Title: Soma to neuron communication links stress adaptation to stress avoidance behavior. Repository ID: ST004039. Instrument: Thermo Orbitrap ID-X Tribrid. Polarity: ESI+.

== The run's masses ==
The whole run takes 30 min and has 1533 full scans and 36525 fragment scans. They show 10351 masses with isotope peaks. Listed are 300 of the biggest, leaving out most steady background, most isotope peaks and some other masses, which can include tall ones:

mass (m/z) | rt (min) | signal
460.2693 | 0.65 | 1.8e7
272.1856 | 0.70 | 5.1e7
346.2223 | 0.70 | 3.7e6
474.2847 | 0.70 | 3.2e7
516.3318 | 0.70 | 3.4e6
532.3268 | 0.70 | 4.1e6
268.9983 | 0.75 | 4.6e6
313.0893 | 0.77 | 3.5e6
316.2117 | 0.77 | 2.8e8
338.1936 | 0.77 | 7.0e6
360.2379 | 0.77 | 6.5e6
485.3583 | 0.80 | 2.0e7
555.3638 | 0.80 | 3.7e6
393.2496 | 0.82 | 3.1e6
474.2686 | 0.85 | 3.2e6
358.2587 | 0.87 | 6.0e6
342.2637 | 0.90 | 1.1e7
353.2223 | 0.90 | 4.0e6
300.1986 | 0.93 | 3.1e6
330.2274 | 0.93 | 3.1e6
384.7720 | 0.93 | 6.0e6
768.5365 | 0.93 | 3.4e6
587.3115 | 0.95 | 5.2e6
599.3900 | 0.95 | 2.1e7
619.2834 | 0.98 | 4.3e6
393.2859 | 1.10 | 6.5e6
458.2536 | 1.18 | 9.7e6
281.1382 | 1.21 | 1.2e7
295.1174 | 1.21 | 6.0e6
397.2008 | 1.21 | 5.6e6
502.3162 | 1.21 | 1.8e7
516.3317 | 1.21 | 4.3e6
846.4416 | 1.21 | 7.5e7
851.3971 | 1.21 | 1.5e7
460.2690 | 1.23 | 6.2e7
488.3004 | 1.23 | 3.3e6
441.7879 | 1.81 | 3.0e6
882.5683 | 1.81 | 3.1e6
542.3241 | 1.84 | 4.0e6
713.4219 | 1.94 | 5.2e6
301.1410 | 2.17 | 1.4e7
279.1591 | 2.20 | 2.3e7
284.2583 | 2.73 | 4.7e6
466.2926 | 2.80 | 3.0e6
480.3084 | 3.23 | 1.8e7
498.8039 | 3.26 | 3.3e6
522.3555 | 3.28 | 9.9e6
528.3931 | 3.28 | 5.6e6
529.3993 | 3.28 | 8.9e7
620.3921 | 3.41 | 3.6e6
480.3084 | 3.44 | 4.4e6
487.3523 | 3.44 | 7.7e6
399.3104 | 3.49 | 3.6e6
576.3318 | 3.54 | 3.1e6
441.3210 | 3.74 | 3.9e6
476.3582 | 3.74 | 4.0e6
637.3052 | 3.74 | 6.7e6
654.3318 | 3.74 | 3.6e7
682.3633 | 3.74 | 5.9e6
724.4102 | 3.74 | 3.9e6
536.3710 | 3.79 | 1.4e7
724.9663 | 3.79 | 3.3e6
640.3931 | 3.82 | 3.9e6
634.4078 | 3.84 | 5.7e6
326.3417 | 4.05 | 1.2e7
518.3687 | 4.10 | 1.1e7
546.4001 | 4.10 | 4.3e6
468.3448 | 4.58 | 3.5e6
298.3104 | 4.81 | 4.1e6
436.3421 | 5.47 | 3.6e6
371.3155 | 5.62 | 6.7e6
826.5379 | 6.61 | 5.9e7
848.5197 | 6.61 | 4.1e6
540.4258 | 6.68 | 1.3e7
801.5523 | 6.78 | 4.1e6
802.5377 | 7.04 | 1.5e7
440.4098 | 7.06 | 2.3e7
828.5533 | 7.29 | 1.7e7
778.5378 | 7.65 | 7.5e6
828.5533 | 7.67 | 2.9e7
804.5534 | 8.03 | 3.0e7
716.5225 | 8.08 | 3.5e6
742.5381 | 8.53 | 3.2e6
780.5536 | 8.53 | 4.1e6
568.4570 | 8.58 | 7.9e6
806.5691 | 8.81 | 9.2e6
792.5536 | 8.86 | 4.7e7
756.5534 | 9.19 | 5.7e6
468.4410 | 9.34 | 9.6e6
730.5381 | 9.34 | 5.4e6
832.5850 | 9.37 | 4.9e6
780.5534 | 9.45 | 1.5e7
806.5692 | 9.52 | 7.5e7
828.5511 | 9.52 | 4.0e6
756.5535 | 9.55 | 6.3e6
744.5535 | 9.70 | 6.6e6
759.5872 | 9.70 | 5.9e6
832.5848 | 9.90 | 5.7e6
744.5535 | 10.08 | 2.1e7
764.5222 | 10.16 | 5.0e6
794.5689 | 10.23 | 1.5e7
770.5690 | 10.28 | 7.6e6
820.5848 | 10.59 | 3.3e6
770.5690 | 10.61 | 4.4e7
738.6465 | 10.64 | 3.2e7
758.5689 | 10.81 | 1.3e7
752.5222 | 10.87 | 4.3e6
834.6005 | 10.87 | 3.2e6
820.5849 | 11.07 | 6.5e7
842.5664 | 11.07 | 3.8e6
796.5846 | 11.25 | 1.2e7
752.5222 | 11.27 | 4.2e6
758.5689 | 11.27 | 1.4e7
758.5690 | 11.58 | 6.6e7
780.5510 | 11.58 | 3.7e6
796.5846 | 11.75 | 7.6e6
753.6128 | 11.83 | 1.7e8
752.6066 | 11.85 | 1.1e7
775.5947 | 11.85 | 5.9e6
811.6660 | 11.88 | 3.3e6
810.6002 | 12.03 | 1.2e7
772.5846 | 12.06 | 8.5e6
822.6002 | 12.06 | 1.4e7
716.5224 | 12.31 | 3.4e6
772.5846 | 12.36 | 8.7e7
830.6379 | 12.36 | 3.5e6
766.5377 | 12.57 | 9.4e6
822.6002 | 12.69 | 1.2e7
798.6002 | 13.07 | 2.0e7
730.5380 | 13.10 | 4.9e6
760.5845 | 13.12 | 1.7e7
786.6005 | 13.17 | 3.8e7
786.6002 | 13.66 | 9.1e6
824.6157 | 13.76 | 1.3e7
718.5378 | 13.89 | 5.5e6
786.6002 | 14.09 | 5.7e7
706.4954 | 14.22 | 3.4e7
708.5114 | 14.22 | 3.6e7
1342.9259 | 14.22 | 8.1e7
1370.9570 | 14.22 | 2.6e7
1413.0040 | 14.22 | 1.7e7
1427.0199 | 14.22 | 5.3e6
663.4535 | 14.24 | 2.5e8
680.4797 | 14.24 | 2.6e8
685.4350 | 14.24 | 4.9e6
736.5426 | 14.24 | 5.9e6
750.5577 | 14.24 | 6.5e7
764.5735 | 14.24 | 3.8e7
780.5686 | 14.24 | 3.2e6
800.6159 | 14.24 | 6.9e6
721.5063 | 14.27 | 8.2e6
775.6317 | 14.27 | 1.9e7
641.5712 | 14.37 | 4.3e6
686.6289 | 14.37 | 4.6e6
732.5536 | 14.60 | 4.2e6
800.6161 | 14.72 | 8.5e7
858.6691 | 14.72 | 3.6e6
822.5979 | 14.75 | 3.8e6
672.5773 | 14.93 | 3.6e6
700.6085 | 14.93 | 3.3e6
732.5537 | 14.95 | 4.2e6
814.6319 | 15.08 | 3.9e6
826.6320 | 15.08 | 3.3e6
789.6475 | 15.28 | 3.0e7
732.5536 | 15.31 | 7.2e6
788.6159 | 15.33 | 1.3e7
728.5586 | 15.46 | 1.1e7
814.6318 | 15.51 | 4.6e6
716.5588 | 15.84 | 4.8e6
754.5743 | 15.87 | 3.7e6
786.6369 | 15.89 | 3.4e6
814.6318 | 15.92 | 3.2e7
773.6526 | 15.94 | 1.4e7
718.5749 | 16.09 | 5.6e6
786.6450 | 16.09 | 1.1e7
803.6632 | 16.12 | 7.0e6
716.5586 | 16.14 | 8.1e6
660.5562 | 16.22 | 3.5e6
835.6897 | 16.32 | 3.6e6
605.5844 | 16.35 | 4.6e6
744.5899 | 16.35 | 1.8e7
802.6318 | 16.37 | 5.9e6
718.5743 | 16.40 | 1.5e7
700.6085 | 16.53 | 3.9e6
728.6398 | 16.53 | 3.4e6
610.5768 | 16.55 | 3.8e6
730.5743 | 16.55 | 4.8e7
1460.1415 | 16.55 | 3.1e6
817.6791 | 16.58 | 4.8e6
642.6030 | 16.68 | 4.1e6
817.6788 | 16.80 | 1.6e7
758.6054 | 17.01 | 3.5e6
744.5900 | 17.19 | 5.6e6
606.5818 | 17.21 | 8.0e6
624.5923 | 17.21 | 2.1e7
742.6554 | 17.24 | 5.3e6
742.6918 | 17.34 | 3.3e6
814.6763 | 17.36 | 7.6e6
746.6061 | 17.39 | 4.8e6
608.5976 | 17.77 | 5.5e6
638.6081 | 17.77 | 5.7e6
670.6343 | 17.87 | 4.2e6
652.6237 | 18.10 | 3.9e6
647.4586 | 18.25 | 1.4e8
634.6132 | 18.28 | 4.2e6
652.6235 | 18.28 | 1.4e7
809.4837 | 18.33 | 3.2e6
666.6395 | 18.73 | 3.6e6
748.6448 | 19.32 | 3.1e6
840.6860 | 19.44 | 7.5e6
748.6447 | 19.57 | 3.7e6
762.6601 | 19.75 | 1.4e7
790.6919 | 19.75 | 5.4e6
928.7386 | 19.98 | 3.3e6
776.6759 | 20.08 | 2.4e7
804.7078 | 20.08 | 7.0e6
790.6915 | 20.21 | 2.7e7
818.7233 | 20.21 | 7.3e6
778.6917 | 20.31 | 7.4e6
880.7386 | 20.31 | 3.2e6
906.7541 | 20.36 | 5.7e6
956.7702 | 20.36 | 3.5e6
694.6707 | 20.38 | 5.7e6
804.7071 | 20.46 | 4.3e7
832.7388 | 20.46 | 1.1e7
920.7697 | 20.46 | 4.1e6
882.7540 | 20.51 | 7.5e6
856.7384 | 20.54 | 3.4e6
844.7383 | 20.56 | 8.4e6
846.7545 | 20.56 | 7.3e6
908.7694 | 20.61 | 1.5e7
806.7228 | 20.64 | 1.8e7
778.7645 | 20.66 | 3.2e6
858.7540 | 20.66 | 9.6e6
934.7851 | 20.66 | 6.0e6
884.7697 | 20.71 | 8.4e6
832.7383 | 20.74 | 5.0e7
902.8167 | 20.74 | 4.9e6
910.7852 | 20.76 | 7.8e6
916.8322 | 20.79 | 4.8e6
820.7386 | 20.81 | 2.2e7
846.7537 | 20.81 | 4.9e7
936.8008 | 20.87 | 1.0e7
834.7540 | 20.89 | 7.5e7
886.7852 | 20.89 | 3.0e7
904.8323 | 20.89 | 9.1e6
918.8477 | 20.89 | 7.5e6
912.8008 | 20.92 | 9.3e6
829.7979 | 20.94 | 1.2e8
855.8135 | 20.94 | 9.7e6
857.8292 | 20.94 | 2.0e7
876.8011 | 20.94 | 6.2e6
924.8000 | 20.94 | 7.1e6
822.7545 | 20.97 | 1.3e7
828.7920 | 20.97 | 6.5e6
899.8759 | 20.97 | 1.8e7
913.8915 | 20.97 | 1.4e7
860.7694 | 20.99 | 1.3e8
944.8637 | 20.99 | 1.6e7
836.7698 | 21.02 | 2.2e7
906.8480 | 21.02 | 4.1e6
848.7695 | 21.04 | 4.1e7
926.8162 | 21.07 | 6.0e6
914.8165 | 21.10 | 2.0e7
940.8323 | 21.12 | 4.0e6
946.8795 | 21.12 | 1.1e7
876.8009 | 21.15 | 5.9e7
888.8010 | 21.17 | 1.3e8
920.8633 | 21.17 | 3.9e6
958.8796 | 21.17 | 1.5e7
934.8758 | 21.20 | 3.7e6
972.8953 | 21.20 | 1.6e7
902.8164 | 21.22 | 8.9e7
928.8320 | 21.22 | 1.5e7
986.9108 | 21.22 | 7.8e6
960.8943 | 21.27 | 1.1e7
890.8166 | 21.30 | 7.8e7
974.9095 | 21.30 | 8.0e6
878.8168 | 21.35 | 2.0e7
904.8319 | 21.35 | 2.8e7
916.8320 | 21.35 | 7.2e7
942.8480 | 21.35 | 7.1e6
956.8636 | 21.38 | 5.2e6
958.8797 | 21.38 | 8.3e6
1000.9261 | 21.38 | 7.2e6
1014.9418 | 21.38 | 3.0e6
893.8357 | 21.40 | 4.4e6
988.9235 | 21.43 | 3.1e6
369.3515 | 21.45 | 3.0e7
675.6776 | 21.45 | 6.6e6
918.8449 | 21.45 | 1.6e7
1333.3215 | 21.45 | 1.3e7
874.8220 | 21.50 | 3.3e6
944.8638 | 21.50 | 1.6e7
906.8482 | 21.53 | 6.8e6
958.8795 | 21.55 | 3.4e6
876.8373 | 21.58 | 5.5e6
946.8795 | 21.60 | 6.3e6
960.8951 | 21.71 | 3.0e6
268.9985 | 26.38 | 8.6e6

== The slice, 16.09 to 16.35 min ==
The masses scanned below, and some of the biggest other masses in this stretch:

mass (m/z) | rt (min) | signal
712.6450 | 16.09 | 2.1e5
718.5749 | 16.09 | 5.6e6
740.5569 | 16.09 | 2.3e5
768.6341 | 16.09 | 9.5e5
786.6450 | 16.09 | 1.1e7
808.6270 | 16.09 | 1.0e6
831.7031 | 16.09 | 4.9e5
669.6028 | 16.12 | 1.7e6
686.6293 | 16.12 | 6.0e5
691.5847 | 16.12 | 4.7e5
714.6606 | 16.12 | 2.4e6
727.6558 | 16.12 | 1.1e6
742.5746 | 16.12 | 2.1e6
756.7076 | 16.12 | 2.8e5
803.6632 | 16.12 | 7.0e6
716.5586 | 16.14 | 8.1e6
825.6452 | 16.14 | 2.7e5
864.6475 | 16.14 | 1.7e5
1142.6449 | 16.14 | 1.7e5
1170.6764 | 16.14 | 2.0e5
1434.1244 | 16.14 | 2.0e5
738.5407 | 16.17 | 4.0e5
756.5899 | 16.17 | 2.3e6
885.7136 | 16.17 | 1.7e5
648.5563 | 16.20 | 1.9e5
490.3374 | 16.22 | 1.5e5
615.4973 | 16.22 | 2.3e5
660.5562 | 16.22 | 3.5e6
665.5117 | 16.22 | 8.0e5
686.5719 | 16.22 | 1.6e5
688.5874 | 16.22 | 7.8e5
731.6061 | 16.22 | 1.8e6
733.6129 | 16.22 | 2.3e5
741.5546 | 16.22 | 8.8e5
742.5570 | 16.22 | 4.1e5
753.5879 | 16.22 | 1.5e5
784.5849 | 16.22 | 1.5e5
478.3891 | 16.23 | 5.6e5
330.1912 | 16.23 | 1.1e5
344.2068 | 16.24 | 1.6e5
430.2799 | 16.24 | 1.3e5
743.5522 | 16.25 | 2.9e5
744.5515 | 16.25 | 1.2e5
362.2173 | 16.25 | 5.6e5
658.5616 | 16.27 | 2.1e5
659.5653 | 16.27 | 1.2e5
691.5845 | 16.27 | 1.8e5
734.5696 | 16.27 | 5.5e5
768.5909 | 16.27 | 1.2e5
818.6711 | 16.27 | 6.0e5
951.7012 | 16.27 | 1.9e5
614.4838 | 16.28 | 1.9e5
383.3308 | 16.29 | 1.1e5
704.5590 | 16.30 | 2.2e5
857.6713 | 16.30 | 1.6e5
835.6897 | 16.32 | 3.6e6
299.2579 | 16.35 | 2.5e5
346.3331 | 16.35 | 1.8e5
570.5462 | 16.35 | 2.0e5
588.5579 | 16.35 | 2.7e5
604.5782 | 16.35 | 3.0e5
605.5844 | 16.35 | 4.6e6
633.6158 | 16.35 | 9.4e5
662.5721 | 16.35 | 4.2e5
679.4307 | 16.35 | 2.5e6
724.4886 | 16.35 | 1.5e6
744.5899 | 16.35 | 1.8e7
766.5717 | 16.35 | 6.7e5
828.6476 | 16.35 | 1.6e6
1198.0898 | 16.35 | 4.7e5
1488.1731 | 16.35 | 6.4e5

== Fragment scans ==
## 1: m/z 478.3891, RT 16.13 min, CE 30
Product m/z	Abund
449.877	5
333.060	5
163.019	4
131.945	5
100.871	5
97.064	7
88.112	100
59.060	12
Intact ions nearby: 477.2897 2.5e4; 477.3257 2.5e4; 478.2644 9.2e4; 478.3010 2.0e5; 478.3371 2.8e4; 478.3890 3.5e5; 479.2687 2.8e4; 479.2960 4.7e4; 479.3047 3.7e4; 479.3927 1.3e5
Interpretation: Best ion formula, uncertain: C29H52NO4+. This scan alone may not settle the call.
Annotated peaks: 88.112 C5H14N+; 97.064 C6H9O+

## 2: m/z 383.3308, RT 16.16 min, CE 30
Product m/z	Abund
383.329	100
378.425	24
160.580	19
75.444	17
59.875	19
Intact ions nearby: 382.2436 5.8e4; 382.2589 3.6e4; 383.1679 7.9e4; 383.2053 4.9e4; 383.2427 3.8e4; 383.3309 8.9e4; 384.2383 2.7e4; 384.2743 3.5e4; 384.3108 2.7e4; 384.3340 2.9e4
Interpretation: Best ion formula, uncertain: C27H43O+. This scan alone may not settle the call. The spectrum may be mixed.

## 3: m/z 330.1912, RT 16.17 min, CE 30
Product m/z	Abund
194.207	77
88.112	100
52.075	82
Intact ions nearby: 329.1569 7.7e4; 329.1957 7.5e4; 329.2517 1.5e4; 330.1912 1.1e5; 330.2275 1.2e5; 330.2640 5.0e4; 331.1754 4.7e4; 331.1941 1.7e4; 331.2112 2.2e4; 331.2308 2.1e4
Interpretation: Best ion formula, uncertain: C16H28NO6+. This scan alone may not settle the call. The spectrum may be mixed.

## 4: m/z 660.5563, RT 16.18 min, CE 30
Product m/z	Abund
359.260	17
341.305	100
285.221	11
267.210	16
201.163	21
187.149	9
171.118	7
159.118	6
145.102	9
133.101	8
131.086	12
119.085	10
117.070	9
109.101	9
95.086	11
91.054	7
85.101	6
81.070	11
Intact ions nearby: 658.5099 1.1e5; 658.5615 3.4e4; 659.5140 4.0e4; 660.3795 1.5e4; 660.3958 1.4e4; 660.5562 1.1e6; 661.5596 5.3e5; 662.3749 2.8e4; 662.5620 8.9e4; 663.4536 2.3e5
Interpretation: Likely formula C41H70O5 ([M+NH4]+, ion C41H74NO5+). Likely class: Glycerolipids.
Annotated peaks: 81.070 C6H9+; 85.101 C6H13+; 91.054 C7H7+; 95.086 C7H11+; 109.101 C8H13+; 117.070 C9H9+; 119.085 C9H11+; 131.086 C10H11+; 133.101 C10H13+; 145.102 C11H13+; 159.118 C12H15+; 187.149 C14H19+; 201.163 C15H21+; 267.210 C20H27+; 285.221 C20H29O+; 341.305 C21H41O3+; 359.260 C26H33N+•

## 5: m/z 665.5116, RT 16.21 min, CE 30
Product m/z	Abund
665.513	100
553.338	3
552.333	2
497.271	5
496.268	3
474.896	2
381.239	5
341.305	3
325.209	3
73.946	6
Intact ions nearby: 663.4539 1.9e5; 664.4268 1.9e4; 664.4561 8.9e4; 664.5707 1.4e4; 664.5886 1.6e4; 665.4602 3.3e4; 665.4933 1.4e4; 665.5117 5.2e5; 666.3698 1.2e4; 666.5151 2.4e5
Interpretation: Comes out with scan 4, and together they fit one molecule, C41H70O5, as [M+NH4]+ there and [M+Na]+ here. The ion is then C41H70NaO5+.

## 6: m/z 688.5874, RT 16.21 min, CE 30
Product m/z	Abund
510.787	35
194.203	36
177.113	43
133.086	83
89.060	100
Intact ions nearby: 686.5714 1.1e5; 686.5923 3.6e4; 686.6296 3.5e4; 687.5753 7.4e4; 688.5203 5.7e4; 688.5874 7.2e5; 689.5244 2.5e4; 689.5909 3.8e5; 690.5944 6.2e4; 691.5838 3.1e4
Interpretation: The ion is C43H78NO5+. This scan alone may not settle the call.

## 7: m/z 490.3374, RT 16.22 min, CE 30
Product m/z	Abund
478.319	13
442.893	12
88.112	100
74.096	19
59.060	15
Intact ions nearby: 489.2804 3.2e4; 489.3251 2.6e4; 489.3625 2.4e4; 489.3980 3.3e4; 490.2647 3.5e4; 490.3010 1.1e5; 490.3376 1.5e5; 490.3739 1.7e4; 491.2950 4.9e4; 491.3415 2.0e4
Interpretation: Small ions: 88.112 C5H14N+, 74.096 C4H12N+, 59.060 C2H7N2+. No confident formula. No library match. The spectrum may be mixed.

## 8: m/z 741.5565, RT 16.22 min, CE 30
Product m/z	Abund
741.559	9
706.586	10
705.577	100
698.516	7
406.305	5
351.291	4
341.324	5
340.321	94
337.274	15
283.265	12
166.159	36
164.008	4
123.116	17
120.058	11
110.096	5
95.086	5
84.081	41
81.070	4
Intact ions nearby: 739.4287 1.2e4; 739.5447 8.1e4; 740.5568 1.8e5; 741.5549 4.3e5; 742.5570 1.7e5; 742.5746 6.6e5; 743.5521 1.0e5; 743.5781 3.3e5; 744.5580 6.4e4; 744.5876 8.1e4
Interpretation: Small ions: 166.159 C11H20N+, 123.116 C9H15+, 110.096 C7H12N+, 84.081 C5H10N+. Often a marker: 84.081 (lysine or pipecolate immonium); isomers are possible. No confident formula. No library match.

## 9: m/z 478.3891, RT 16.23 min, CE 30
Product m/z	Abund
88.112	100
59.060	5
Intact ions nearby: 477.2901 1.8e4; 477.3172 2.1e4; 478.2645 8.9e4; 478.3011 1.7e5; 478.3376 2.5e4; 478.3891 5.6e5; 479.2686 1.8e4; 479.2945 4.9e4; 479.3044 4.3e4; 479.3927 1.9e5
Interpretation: Best ion formula, uncertain: C29H52NO4+. This scan alone may not settle the call.
Annotated peaks: 88.112 C5H14N+

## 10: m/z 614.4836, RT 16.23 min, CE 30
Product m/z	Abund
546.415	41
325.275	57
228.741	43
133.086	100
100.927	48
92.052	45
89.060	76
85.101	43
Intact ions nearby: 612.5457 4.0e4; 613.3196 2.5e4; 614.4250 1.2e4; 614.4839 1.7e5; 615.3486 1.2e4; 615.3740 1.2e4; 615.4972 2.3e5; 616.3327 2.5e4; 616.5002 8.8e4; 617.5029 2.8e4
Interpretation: Best ion formula, uncertain: C31H68NO10+. Likely class: Organooxygen compounds.
Annotated peaks: 85.101 C6H13+; 89.060 C4H9O2+; 133.086 C6H13O3+; 325.275 C23H35N+•

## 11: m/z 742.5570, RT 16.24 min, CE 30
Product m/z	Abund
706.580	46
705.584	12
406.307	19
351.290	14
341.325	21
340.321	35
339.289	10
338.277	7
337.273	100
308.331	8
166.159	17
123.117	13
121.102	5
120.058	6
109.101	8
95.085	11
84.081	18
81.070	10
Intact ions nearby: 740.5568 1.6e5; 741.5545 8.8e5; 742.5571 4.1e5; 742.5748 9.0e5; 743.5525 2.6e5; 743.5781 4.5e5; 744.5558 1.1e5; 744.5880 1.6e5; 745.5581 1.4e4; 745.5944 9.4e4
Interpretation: Mass differences fit HCl to 706.580. Small ions: 166.159 C11H20N+, 123.117 C9H15+, 109.101 C8H13+, 95.085 C7H11+, 84.081 C5H10N+, 81.070 C6H9+. Often a marker: 84.081 (lysine or pipecolate immonium); isomers are possible. No confident formula. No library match. The spectrum may be mixed.

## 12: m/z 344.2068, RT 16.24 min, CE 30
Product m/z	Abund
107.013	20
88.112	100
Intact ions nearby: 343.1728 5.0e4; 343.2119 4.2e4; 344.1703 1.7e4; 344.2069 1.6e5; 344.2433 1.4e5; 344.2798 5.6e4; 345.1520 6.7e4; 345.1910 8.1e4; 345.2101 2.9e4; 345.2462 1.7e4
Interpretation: Best ion formula, uncertain: C17H30NO6+. This ion alone may not settle the call. The spectrum may be mixed.
Annotated peaks: 88.112 C5H14N+

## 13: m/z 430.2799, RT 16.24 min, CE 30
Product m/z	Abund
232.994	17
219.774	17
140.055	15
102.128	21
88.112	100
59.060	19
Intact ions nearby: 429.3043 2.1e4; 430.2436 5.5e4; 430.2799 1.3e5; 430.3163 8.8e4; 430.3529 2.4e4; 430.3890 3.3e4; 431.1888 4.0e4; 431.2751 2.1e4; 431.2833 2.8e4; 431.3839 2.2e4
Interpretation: Small ions: 102.128 C6H16N+, 88.112 C5H14N+, 59.060 C2H7N2+. No confident formula. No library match. The spectrum may be mixed.

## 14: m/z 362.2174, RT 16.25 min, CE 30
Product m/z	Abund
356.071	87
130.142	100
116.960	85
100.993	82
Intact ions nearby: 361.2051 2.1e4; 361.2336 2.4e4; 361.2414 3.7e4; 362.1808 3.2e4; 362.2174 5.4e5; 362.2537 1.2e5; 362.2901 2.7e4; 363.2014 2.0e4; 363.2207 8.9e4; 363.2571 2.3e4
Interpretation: Best ion formula, uncertain: C17H32NO7+. This scan alone may not settle the call. Some main peaks are unassigned, so the spectrum may be mixed.

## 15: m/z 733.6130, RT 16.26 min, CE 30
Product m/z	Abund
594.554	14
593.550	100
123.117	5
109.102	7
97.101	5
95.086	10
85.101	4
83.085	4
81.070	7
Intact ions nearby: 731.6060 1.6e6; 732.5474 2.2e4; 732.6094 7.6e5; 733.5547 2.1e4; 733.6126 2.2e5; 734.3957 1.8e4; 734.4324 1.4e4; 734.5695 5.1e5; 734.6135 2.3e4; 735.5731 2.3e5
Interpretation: Small ions: 97.101 C7H13+, 95.086 C7H11+, 81.070 C6H9+. No confident formula. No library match.

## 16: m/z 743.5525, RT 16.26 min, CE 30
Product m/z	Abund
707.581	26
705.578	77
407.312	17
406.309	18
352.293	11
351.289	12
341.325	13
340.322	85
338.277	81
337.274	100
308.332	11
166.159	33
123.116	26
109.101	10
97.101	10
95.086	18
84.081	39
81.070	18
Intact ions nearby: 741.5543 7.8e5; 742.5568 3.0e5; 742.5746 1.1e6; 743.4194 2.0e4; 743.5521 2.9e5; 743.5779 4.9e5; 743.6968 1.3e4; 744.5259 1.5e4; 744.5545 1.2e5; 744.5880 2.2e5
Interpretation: Small ions: 166.159 C11H20N+, 123.116 C9H15+, 109.101 C8H13+, 97.101 C7H13+, 95.086 C7H11+, 84.081 C5H10N+, 81.070 C6H9+. Often a marker: 84.081 (lysine or pipecolate immonium); isomers are possible. No confident formula. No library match. The spectrum may be mixed.

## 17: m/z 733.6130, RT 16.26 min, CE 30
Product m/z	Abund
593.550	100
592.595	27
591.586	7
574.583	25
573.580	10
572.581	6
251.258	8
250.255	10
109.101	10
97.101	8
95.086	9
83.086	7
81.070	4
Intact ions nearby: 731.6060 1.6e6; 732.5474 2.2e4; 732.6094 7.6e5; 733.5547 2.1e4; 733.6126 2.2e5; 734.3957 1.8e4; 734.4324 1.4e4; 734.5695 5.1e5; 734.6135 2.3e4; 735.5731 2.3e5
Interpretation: Best ion formula, uncertain: C41H84N2O6P+. The selected precursor is its M+2 isotope peak.

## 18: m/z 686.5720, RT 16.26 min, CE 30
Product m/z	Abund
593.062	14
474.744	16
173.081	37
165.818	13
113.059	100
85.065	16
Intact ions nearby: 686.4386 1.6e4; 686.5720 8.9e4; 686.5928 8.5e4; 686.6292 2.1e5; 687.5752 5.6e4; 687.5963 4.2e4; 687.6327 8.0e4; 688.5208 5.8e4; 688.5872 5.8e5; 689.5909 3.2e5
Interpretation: Best ion formula, uncertain: C43H76NO5+. The spectrum may be mixed.
Annotated peaks: 85.065 C5H9O+; 113.059 C6H9O2+; 173.081 C8H13O4+

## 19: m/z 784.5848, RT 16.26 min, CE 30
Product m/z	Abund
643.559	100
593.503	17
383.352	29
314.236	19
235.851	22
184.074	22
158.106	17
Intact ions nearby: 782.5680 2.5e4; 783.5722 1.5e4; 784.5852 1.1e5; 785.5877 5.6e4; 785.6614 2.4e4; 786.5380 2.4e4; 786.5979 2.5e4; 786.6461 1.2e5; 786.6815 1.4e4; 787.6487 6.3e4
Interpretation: Best ion formula, uncertain: C44H83NO8P+.

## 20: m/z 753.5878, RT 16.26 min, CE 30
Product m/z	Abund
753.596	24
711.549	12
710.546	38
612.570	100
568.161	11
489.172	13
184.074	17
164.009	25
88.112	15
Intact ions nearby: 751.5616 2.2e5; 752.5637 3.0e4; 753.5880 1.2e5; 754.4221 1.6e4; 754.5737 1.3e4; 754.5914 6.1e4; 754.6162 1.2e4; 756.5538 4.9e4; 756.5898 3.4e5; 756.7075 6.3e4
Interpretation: The ion is C41H83N2NaO6P+.
Annotated peaks: 88.112 C5H14N+; 164.009 C2H8NNaO4P+; 710.546 C39H78NNaO6P+ (loss of C2H5N)

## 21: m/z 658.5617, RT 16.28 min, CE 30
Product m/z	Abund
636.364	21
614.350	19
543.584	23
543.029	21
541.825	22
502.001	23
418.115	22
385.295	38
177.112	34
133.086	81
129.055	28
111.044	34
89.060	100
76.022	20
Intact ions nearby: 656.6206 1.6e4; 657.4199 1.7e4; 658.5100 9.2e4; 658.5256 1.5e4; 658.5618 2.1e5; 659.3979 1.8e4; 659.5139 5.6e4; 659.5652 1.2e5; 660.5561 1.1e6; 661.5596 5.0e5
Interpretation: Small ions: 133.086 C6H13O3+, 111.044 C6H7O2+, 89.060 C4H9O2+. Often a marker: 133.086 (polyethylene glycol unit), 89.060 (polyethylene glycol unit); isomers are possible. No confident formula. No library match.

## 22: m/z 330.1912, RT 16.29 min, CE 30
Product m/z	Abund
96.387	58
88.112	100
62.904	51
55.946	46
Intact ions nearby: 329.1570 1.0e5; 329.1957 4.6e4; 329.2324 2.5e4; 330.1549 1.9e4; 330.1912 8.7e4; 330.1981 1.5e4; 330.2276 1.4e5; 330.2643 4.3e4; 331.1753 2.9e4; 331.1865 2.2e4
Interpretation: Best ion formula, uncertain: C16H28NO6+. This scan alone may not settle the call. Some main peaks are unassigned, so the spectrum may be mixed. The spectrum may be mixed.

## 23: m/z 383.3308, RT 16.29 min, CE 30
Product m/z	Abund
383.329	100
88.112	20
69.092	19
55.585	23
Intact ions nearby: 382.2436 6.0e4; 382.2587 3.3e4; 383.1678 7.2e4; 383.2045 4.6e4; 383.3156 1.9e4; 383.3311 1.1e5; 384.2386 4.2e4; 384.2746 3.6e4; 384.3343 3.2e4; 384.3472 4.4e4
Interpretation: Best ion formula, uncertain: C27H43O+. This scan alone may not settle the call. The spectrum may be mixed.

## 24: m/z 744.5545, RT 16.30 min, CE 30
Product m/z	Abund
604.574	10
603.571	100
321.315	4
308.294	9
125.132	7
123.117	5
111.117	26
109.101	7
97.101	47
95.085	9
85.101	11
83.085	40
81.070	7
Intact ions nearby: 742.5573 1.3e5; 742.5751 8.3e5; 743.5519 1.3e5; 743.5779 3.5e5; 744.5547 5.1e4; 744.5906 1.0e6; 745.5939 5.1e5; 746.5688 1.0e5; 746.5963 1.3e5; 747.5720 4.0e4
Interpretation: Ranked ion formulas (unconfirmed): C41H79NO8P+, score 0.72. The first would be C41H78NO8P as [M+H]+. Under C41H79NO8P+: assigned product ions: 603.571 C40H75O3+, 321.315 C22H41O+, 308.294 C20H38NO+, 125.132 C9H17+, 123.117 C9H15+, 111.117 C8H15+, 109.101 C8H13+, 97.101 C7H13+, 95.085 C7H11+, 85.101 C6H13+, 83.085 C6H11+, 81.070 C6H9+. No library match. The spectrum may be mixed.

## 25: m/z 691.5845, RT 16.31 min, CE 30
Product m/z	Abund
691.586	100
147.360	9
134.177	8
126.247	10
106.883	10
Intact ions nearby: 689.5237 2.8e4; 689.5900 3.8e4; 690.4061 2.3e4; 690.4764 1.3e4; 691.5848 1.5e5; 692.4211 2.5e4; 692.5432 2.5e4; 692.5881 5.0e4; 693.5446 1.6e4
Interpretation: Best ion formula, uncertain: C41H80NaO6+. This ion alone may not settle the call.

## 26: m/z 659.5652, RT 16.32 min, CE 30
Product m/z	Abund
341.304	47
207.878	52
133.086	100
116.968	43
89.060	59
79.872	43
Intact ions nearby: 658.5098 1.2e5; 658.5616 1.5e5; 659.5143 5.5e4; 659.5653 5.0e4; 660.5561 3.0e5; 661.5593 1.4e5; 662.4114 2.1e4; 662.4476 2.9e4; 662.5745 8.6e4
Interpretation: Likely formula C38H72O7 ([M+NH4]+, ion C38H76NO7+). The selected precursor is its M+1 isotope peak. The spectrum may be mixed.

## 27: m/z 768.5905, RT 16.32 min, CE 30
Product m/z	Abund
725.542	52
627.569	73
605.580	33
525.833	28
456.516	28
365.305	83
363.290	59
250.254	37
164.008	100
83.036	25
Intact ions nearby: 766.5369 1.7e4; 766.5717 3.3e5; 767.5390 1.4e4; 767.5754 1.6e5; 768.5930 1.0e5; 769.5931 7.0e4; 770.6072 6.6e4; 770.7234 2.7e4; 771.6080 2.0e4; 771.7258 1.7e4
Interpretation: Best ion formula, uncertain: C44H83NO7P+.

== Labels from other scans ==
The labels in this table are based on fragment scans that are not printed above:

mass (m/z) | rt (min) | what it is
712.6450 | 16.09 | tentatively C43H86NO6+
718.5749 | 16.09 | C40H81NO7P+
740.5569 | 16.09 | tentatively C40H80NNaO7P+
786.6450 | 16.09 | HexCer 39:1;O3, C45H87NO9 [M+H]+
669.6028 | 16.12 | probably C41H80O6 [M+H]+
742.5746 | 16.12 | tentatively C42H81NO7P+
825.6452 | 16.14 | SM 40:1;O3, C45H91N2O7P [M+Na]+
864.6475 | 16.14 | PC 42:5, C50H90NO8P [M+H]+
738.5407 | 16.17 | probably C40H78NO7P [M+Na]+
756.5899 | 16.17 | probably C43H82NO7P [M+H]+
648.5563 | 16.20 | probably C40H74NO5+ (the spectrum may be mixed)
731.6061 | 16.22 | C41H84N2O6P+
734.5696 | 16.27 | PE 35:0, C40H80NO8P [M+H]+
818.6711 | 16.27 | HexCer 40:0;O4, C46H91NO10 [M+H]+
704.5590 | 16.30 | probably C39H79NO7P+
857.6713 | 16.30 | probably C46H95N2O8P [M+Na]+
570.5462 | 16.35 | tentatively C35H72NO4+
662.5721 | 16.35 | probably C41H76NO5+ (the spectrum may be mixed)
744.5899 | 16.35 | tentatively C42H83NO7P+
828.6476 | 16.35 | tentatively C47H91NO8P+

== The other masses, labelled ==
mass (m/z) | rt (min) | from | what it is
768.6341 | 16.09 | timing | probably [M+H-H2O]+ of the molecule that gives 786.6450 (HexCer 39:1;O3)
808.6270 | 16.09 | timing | probably [M+Na]+ of the molecule that gives 786.6450 (HexCer 39:1;O3)
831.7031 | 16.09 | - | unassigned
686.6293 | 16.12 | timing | probably [M+NH4]+ of the molecule that gives 669.6028 (C41H80O6)
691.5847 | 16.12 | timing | probably [M+Na]+ of the molecule that gives 669.6028 (C41H80O6)
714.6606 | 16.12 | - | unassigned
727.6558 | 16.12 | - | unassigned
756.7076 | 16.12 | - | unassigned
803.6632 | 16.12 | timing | probably [M+H]+ of the molecule that gives 825.6452 (SM 40:1;O3)
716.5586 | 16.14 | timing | probably [M+H]+ of the molecule that gives 738.5407 (C40H78NO7P)
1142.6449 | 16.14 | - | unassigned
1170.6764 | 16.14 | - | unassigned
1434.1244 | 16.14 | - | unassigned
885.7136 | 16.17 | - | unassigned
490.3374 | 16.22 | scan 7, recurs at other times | unassigned (perhaps background, or a peak's tail)
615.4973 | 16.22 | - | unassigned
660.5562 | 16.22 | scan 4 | probably C41H70O5 [M+NH4]+
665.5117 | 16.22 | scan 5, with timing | probably [M+Na]+ of the molecule that gives 660.5562 (C41H70O5)
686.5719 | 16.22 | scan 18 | tentatively C43H76NO5+ (the spectrum may be mixed)
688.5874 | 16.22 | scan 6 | probably C43H78NO5+
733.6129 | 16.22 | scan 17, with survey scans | probably an isotope peak of 731.6061
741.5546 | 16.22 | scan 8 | unassigned
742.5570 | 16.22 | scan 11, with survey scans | probably an isotope peak of 741.5546
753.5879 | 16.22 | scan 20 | C41H83N2NaO6P+
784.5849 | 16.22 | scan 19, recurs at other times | tentatively C44H83NO8P+ (perhaps background, or a peak's tail)
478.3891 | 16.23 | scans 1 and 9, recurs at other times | tentatively C29H52NO4+ (perhaps background, or a peak's tail)
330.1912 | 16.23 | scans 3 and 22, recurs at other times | tentatively C16H28NO6+ (the spectrum may be mixed) (perhaps background, or a peak's tail)
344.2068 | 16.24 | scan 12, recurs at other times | tentatively C17H30NO6+ (the spectrum may be mixed) (perhaps background, or a peak's tail)
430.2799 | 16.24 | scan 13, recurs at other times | unassigned (perhaps background, or a peak's tail)
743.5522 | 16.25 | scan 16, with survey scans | probably an isotope peak of 741.5546
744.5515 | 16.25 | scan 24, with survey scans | probably an isotope peak of 741.5546
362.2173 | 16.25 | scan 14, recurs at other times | tentatively C17H32NO7+ (the spectrum may be mixed) (perhaps background, or a peak's tail)
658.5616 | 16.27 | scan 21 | unassigned
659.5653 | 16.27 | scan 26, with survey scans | probably an isotope peak of 658.5616
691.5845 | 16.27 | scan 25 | tentatively C41H80NaO6+
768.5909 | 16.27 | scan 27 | tentatively C44H83NO7P+
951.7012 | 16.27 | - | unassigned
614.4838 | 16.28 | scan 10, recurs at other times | tentatively C31H68NO10+ (perhaps background, or a peak's tail)
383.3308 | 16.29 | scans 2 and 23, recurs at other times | tentatively C27H43O+ (the spectrum may be mixed) (perhaps background, or a peak's tail)
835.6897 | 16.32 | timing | probably [M+H]+ of the molecule that gives 857.6713 (C46H95N2O8P)
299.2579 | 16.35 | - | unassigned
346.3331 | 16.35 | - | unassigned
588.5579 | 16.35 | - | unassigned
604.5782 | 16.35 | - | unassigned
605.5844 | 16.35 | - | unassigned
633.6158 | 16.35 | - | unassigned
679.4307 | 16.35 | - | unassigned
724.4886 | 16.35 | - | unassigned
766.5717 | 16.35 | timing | probably [M+Na]+ of the molecule that gives 744.5899 (tentatively C42H82NO7P)
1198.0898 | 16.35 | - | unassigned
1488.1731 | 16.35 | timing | probably [2M+H]+ of the molecule that gives 744.5899 (tentatively C42H82NO7P)

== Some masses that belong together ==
- At 16.09 min, 3 masses probably come from one molecule, HexCer 39:1;O3 (C45H87NO9): 786.6450 [M+H]+, 808.6270 [M+Na]+ and 768.6341 [M+H-H2O]+.
- At 16.12 min, 3 masses probably come from one molecule, C41H80O6: 669.6028 [M+H]+, 691.5847 [M+Na]+ and 686.6293 [M+NH4]+.
- At 16.14 min, 2 masses probably come from one molecule, SM 40:1;O3 (C45H91N2O7P): 825.6452 [M+Na]+ and 803.6632 [M+H]+.
- At 16.17 min, 2 masses probably come from one molecule, C40H78NO7P: 738.5407 [M+Na]+ and 716.5586 [M+H]+.
- At 16.22 min, 2 masses probably come from one molecule, C41H70O5: 660.5562 [M+NH4]+ and 665.5117 [M+Na]+.
- At 16.30 min, 2 masses probably come from one molecule, C46H95N2O8P: 857.6713 [M+Na]+ and 835.6897 [M+H]+.
- At 16.35 min, 3 masses probably come from one molecule, C42H82NO7P: 744.5899 [M+H]+, 766.5717 [M+Na]+ and 1488.1731 [2M+H]+.